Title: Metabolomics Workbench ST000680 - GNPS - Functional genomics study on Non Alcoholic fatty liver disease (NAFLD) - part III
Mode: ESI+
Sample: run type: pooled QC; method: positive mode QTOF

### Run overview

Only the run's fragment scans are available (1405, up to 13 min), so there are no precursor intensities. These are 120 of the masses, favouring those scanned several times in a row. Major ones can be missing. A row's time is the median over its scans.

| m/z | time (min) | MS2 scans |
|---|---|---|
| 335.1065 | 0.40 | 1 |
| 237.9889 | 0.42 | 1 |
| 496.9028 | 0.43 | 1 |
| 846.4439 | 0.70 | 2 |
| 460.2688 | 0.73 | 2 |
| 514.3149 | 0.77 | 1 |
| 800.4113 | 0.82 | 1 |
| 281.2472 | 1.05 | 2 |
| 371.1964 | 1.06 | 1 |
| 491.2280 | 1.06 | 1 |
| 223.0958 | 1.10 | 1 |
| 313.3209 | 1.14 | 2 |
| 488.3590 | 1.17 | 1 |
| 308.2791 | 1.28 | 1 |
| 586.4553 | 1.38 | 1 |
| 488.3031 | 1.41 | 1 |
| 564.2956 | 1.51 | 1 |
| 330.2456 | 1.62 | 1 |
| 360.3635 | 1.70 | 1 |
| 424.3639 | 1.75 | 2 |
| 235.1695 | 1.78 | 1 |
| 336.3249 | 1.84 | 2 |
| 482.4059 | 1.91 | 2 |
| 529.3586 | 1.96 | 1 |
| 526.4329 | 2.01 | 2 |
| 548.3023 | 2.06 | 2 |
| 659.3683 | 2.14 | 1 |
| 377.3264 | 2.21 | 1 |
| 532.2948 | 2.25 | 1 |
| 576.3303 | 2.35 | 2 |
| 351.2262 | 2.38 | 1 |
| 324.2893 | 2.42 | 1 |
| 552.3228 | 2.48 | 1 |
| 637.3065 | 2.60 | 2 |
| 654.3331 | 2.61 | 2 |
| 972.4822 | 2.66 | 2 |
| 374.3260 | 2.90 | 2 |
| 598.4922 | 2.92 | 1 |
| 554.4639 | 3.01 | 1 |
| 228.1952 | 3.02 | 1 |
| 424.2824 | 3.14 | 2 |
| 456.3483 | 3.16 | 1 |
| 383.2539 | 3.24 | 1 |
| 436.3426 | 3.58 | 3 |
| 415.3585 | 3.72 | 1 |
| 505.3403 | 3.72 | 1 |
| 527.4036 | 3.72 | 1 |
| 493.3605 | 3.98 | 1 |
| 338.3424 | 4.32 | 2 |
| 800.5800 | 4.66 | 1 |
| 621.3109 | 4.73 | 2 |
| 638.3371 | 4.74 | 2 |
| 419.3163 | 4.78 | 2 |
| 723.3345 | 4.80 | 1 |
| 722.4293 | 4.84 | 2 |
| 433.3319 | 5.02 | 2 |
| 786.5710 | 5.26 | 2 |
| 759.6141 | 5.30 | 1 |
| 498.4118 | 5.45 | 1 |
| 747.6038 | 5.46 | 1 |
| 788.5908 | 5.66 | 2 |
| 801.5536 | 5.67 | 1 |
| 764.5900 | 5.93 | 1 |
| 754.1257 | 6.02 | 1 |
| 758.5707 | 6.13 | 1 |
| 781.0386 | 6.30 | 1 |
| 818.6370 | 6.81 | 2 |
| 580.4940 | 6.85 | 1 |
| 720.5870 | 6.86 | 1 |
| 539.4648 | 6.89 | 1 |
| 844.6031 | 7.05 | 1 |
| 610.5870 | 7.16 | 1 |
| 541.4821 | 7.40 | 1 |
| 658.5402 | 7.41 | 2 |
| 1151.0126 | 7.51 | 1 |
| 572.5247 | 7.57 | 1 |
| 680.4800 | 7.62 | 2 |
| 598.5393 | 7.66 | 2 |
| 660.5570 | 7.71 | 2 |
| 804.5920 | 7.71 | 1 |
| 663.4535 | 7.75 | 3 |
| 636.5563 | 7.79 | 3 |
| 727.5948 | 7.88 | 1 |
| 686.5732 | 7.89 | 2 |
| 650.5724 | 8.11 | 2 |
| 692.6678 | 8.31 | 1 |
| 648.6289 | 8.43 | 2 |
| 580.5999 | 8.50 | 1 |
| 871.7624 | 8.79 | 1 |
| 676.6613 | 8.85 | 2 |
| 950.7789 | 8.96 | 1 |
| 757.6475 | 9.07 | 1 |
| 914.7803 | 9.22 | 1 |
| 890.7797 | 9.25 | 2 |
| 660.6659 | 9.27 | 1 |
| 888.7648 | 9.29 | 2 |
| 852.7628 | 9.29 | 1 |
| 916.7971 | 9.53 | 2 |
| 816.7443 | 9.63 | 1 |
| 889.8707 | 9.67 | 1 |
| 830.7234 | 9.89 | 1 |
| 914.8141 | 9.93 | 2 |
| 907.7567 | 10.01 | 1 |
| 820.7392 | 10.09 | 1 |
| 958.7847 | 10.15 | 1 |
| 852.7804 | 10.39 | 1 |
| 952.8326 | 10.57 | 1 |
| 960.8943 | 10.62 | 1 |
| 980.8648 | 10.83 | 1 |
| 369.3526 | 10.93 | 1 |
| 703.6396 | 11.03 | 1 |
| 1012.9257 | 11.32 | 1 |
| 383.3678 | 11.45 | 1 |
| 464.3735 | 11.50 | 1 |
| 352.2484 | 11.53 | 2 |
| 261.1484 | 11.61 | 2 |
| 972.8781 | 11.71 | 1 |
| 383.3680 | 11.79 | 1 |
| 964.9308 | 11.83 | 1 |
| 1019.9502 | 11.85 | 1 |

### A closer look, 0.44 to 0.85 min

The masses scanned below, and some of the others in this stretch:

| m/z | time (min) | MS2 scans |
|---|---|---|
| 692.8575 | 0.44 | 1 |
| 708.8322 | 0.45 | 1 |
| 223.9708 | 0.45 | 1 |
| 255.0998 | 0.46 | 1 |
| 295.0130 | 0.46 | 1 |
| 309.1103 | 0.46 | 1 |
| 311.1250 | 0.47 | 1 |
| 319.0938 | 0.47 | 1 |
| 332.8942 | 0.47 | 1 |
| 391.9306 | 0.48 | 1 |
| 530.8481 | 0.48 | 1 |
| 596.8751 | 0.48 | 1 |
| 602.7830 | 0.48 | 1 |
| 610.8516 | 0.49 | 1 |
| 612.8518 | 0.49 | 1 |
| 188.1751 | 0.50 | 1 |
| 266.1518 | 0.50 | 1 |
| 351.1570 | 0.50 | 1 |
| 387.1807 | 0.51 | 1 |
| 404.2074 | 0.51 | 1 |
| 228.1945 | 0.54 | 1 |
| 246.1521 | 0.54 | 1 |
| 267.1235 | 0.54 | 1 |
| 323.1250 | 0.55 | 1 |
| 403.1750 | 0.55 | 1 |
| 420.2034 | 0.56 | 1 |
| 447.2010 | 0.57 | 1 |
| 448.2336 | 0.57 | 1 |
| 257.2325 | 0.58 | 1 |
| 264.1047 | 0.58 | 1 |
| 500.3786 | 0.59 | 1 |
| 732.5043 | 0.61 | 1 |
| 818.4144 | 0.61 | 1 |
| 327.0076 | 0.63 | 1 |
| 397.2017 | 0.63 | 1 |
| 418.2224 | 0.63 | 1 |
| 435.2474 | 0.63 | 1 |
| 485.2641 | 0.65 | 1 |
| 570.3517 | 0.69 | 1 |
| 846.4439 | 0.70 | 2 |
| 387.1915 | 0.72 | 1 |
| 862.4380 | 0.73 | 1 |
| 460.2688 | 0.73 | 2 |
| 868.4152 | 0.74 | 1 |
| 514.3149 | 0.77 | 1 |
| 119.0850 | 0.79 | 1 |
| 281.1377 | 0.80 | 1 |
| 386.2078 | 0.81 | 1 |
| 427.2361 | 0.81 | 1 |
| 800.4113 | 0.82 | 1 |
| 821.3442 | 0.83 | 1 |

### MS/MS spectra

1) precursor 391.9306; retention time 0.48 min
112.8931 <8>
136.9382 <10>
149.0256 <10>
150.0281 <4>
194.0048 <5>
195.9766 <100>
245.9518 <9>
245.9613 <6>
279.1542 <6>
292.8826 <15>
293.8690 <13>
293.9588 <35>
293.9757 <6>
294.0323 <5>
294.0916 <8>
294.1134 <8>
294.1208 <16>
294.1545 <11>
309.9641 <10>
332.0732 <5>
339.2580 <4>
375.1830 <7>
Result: Reads as inorganic or metal-containing ion. This scan alone may not settle the call. Confidence 0.65.

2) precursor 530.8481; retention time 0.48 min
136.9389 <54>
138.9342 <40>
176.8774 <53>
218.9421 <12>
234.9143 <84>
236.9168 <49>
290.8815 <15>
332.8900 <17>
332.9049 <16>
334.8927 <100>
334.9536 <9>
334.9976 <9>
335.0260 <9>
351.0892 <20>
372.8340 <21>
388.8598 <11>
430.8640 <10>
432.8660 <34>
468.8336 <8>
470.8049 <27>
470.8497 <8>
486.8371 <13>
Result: Reads as inorganic or metal-containing ion. Confidence 0.80.

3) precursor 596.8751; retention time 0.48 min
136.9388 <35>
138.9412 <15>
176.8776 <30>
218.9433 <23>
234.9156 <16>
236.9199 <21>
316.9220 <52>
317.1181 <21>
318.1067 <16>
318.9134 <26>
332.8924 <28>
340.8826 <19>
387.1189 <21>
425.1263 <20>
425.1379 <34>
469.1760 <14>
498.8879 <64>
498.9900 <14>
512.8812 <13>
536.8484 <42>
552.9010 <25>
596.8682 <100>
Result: Reads as inorganic or metal-containing ion. Confidence 0.65.

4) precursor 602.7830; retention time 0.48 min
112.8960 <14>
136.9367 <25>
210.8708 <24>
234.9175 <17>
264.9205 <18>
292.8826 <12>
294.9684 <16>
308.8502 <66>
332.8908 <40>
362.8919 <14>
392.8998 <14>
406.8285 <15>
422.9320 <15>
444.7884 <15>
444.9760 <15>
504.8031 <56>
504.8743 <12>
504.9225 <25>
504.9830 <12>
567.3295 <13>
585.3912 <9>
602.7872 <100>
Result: Reads as inorganic or metal-containing ion. Confidence 0.65.

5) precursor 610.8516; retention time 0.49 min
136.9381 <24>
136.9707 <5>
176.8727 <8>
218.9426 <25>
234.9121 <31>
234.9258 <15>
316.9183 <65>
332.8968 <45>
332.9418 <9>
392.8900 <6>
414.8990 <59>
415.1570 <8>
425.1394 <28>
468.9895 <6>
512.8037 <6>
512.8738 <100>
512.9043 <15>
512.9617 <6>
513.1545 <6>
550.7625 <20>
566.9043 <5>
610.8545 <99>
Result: Reads as inorganic or metal-containing ion. Confidence 0.80.

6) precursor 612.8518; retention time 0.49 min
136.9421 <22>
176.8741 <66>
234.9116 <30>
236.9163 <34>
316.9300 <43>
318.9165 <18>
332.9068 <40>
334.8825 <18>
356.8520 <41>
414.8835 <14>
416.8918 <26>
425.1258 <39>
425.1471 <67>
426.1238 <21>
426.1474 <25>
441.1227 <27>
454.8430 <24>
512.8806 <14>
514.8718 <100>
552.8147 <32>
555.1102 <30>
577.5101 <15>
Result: Reads as inorganic or metal-containing ion. Confidence 0.65.

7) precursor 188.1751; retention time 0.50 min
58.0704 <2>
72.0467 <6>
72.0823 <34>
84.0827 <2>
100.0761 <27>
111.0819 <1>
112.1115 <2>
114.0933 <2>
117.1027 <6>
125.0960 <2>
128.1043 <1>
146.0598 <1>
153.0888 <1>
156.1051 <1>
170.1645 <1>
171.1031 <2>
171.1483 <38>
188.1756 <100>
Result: Likely N8-Acetylspermidine, CC(=O)NCCCCNCCCN (C9H21N3O, [M+H]+). Confidence 0.87. Likely class: Carboximidic acids and derivatives. This scan alone may not settle the call.
Fragment ions:
100.0761 C5H10NO+ (piece *CCCNC(C)=O)
112.1115 C7H14N+ (C2H8N2O lost)
117.1027 C5H13N2O+ (C4H9N lost)
171.1483 C9H19N2O+ (NH3 lost)
188.1756 precursor
Candidates for C9H21N3O [M+H]+, with the chance of each:
N8-Acetylspermidine, CC(=O)NCCCCNCCCN, p=0.87
something else, p=0.13

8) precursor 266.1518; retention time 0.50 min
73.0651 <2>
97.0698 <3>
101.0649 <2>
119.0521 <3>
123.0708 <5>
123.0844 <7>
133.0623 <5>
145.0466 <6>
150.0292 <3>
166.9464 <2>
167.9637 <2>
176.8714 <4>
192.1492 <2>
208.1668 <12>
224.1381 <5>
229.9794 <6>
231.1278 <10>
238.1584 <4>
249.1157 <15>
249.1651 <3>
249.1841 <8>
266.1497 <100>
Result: By mass alone: 73.0651 C4H9O+. Formula: undetermined. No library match.

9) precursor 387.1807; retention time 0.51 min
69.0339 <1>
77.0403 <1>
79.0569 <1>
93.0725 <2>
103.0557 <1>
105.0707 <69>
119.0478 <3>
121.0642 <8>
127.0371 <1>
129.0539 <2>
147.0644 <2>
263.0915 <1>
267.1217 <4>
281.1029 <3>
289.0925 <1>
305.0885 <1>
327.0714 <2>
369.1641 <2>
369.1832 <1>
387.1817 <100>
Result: C22H27O6+; most likely C22H26O6 as [M+H]+. No structure assigned. Confidence 0.90.
Fragment ions:
105.0707 C8H9+
121.0642 C8H9O+
267.1217 C14H19O5+
281.1029 C14H17O6+
387.1817 precursor
Candidates for C22H26O6 [M+H]+, with the chance of each:
Cc1ccc(C2OC3COC(c4ccc(C)cc4)OC3C(C(O)CO)O2)cc1, p=0.51
Cc1ccc(C2OCC(C3OC(c4ccc(C)cc4)OC3C(O)CO)O2)cc1, p=0.05
Cc1ccc(C2OCC(C(O)C(O)C3COC(c4ccc(C)cc4)O3)O2)cc1, p=0.04
something else, p=0.40

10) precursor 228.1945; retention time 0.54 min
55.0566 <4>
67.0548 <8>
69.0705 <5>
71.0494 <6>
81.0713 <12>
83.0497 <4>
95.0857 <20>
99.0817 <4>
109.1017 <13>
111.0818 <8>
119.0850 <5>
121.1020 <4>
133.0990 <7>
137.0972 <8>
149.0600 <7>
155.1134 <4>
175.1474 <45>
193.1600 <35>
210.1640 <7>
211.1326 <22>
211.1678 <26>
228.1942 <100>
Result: Precursor loses NH3 to 211.1678. By mass alone: 109.1017 C8H13+, 95.0857 C7H11+, 83.0497 C5H7O+, 71.0494 C4H7O+, 69.0705 C5H9+, 67.0548 C5H7+. Formula: undetermined. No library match.

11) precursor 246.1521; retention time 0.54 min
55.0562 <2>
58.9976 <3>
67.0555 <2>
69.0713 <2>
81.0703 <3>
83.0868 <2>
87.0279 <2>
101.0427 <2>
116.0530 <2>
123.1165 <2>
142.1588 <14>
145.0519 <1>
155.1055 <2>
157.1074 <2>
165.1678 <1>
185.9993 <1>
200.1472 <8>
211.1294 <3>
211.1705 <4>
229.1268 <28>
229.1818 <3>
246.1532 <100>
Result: Tentatively 2-octyl-1,3-thiazolidine-4-carboxylic acid, CCCCCCCCC1NC(C(=O)O)CS1 (C12H23NO2S, [M+H]+). Confidence 0.66.
Fragment ions:
81.0703 C6H9+
101.0427 C5H9S+
116.0530 C5H10NS+
123.1165 C9H15+
142.1588 C9H20N+
200.1472 C11H22NS+ (CH2O2 lost)
229.1268 C12H21O2S+ (NH3 lost)
246.1532 precursor
Candidates for C12H23NO2S [M+H]+, with the chance of each:
2-octyl-1,3-thiazolidine-4-carboxylic acid, CCCCCCCCC1NC(C(=O)O)CS1, p=0.66
something else, p=0.34

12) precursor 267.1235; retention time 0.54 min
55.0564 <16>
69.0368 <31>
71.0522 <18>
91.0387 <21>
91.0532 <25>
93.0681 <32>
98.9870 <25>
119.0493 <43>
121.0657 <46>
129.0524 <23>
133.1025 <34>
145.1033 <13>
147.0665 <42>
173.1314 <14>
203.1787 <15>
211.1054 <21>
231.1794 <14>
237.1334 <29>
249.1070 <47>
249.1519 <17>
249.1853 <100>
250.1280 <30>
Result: Tentative composition C14H19O5+. This scan alone may not settle the call.

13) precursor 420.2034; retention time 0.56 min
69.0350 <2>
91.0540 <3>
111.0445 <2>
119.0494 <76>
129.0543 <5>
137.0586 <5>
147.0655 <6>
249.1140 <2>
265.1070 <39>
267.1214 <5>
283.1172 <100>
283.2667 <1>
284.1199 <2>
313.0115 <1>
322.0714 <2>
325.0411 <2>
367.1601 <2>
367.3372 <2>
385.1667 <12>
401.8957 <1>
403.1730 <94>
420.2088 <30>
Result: Precursor loses H2O + NH3 to 385.1667. Ranked ion formulas (unconfirmed): C22H30NO7+, score 0.51. If right, neutral C22H26O7, [M+NH4]+. If C22H30NO7+: assigned product ions: 403.1730 C22H27O7+, 385.1667 C22H25O6+, 283.1172 C14H19O6+, 267.1214 C14H19O5+, 265.1070 C14H17O5+, 147.0655 C6H11O4+, 129.0543 C6H9O3+, 119.0494 C8H7O+. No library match.

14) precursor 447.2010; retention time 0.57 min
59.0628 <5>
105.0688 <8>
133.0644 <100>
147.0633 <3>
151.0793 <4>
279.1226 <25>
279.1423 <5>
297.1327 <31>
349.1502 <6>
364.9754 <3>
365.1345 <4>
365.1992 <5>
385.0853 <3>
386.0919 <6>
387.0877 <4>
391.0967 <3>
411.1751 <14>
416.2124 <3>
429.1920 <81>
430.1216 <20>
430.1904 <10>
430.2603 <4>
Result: Ranked ion formulas (unconfirmed): C23H26F3N4O2+, score 0.24. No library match.

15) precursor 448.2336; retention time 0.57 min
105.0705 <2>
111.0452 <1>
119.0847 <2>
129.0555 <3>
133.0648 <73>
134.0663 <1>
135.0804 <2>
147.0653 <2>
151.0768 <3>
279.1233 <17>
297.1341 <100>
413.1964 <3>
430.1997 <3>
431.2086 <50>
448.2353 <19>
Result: C24H34NO7+; most likely C24H30O7 as [M+NH4]+. No structure assigned. Confidence 0.97.
Fragment ions:
133.0648 C9H9O+
279.1233 C15H19O5+
297.1341 C15H21O6+
431.2086 C24H31O7+ (NH3 lost)
448.2353 precursor

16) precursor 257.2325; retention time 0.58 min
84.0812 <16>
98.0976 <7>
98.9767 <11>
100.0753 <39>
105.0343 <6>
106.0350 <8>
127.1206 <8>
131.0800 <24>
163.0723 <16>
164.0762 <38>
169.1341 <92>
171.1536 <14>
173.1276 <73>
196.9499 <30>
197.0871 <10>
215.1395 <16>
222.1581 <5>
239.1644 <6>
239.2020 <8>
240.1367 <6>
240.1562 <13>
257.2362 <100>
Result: By mass alone: 169.1341 C9H17N2O+, 84.0812 C5H10N+. Possible markers: 84.0812 (lysine or pipecolate immonium). Formula: undetermined. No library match.

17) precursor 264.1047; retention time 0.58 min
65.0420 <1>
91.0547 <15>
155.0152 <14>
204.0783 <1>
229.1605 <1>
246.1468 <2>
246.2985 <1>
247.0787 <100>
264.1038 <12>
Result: Composition C14H18NO2S+; not identified further. Confidence 0.98. Likely class: Benzene and substituted derivatives.
Fragment ions:
91.0547 C7H7+
155.0152 C7H7O2S+
247.0787 C14H15O2S+ (NH3 lost)
264.1038 precursor

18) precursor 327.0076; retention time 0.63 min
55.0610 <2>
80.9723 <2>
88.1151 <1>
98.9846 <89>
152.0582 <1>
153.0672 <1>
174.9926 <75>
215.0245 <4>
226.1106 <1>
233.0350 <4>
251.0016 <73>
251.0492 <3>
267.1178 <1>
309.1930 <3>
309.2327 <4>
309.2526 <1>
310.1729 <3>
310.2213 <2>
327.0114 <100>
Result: Formula: undetermined. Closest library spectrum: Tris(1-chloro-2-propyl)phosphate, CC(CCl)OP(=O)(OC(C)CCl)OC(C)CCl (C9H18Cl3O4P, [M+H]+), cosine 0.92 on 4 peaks; too weak to name it.

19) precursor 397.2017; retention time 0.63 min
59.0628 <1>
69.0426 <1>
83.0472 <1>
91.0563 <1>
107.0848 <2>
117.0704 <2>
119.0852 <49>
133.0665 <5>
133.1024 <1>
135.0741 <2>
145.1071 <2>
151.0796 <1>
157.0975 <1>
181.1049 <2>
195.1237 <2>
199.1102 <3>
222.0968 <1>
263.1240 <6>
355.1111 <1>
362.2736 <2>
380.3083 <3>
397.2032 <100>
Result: Composition C24H29O5+; not identified further. This scan alone may not settle the call. Confidence 0.96.
Fragment ions:
107.0848 C8H11+
119.0852 C9H11+
397.2032 precursor

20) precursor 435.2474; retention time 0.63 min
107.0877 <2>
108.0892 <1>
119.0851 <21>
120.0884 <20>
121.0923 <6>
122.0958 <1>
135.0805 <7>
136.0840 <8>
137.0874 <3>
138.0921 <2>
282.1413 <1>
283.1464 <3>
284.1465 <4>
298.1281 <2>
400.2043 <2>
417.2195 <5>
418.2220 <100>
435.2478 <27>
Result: By mass alone: 135.0805 C9H11O+, 119.0851 C9H11+. Ranked ion formulas (unconfirmed): C21H36N2NaO6+, score 0.41. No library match.

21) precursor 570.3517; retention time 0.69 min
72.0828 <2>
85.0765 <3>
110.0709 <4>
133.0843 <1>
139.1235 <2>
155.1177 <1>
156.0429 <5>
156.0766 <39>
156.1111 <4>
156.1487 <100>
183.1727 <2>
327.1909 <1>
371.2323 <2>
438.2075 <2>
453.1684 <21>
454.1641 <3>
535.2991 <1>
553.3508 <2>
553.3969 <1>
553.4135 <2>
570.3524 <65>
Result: By mass alone: 156.1487 C8H18N3+, 156.0766 C6H10N3O2+. Formula: undetermined. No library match.

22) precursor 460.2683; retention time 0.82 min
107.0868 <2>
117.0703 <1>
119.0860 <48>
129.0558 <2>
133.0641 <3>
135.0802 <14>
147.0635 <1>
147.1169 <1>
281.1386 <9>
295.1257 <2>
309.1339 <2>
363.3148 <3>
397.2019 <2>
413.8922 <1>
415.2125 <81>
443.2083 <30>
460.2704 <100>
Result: Tentative composition C26H38NO6+. Confidence 0.59.
Fragment ions:
119.0860 C9H11+
133.0641 C9H9O+
135.0802 C9H11O+
281.1386 C15H21O5+
415.2125 C24H31O6+ (C2H7N lost)
460.2704 precursor

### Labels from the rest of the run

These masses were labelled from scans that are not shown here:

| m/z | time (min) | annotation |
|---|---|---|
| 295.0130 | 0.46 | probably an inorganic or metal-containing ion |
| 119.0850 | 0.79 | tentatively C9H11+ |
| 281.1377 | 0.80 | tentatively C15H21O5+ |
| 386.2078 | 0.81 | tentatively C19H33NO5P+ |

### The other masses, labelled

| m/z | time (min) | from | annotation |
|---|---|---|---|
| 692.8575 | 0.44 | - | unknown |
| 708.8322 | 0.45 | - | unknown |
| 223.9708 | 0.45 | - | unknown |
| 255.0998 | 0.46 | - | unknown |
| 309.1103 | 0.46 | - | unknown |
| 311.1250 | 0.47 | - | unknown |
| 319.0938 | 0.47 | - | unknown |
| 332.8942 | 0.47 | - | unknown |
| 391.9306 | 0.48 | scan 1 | probably an inorganic or metal-containing ion |
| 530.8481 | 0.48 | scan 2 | probably an inorganic or metal-containing ion |
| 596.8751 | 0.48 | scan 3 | probably an inorganic or metal-containing ion |
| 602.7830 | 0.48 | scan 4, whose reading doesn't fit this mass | unknown |
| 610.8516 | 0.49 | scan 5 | probably an inorganic or metal-containing ion |
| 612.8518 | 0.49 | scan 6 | probably an inorganic or metal-containing ion |
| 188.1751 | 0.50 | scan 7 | likely N8-Acetylspermidine, C9H21N3O [M+H]+ |
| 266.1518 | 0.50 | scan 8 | unknown |
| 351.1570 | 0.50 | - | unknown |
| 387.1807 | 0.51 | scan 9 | probably C22H26O6 [M+H]+ |
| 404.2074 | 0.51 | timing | probably [M+NH4]+ of the molecule that gives 387.1807 (C22H26O6) |
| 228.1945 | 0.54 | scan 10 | unknown |
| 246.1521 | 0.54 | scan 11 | tentatively 2-octyl-1,3-thiazolidine-4-carboxylic acid, C12H23NO2S [M+H]+ |
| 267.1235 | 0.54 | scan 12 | tentatively C14H19O5+ |
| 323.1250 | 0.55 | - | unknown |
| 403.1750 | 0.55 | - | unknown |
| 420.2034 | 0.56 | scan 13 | unknown |
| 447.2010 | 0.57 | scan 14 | unknown |
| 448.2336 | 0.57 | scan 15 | probably C24H30O7 [M+NH4]+ |
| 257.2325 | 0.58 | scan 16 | unknown |
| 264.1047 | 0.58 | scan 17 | C14H18NO2S+ |
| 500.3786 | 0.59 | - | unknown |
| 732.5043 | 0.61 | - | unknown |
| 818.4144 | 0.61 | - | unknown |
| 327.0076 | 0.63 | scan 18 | unknown |
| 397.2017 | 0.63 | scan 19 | probably C24H29O5+ |
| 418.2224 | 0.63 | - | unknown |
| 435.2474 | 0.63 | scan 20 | unknown |
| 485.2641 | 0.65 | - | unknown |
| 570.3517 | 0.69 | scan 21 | unknown |
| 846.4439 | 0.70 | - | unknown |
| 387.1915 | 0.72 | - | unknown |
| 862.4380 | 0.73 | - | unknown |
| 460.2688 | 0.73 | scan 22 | tentatively C26H38NO6+ |
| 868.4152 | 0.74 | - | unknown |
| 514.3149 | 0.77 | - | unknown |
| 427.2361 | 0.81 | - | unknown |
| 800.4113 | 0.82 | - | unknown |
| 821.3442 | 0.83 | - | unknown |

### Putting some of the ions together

- At 0.51 min, 2 masses probably come from one molecule, C22H26O6: 387.1807 [M+H]+ and 404.2074 [M+NH4]+.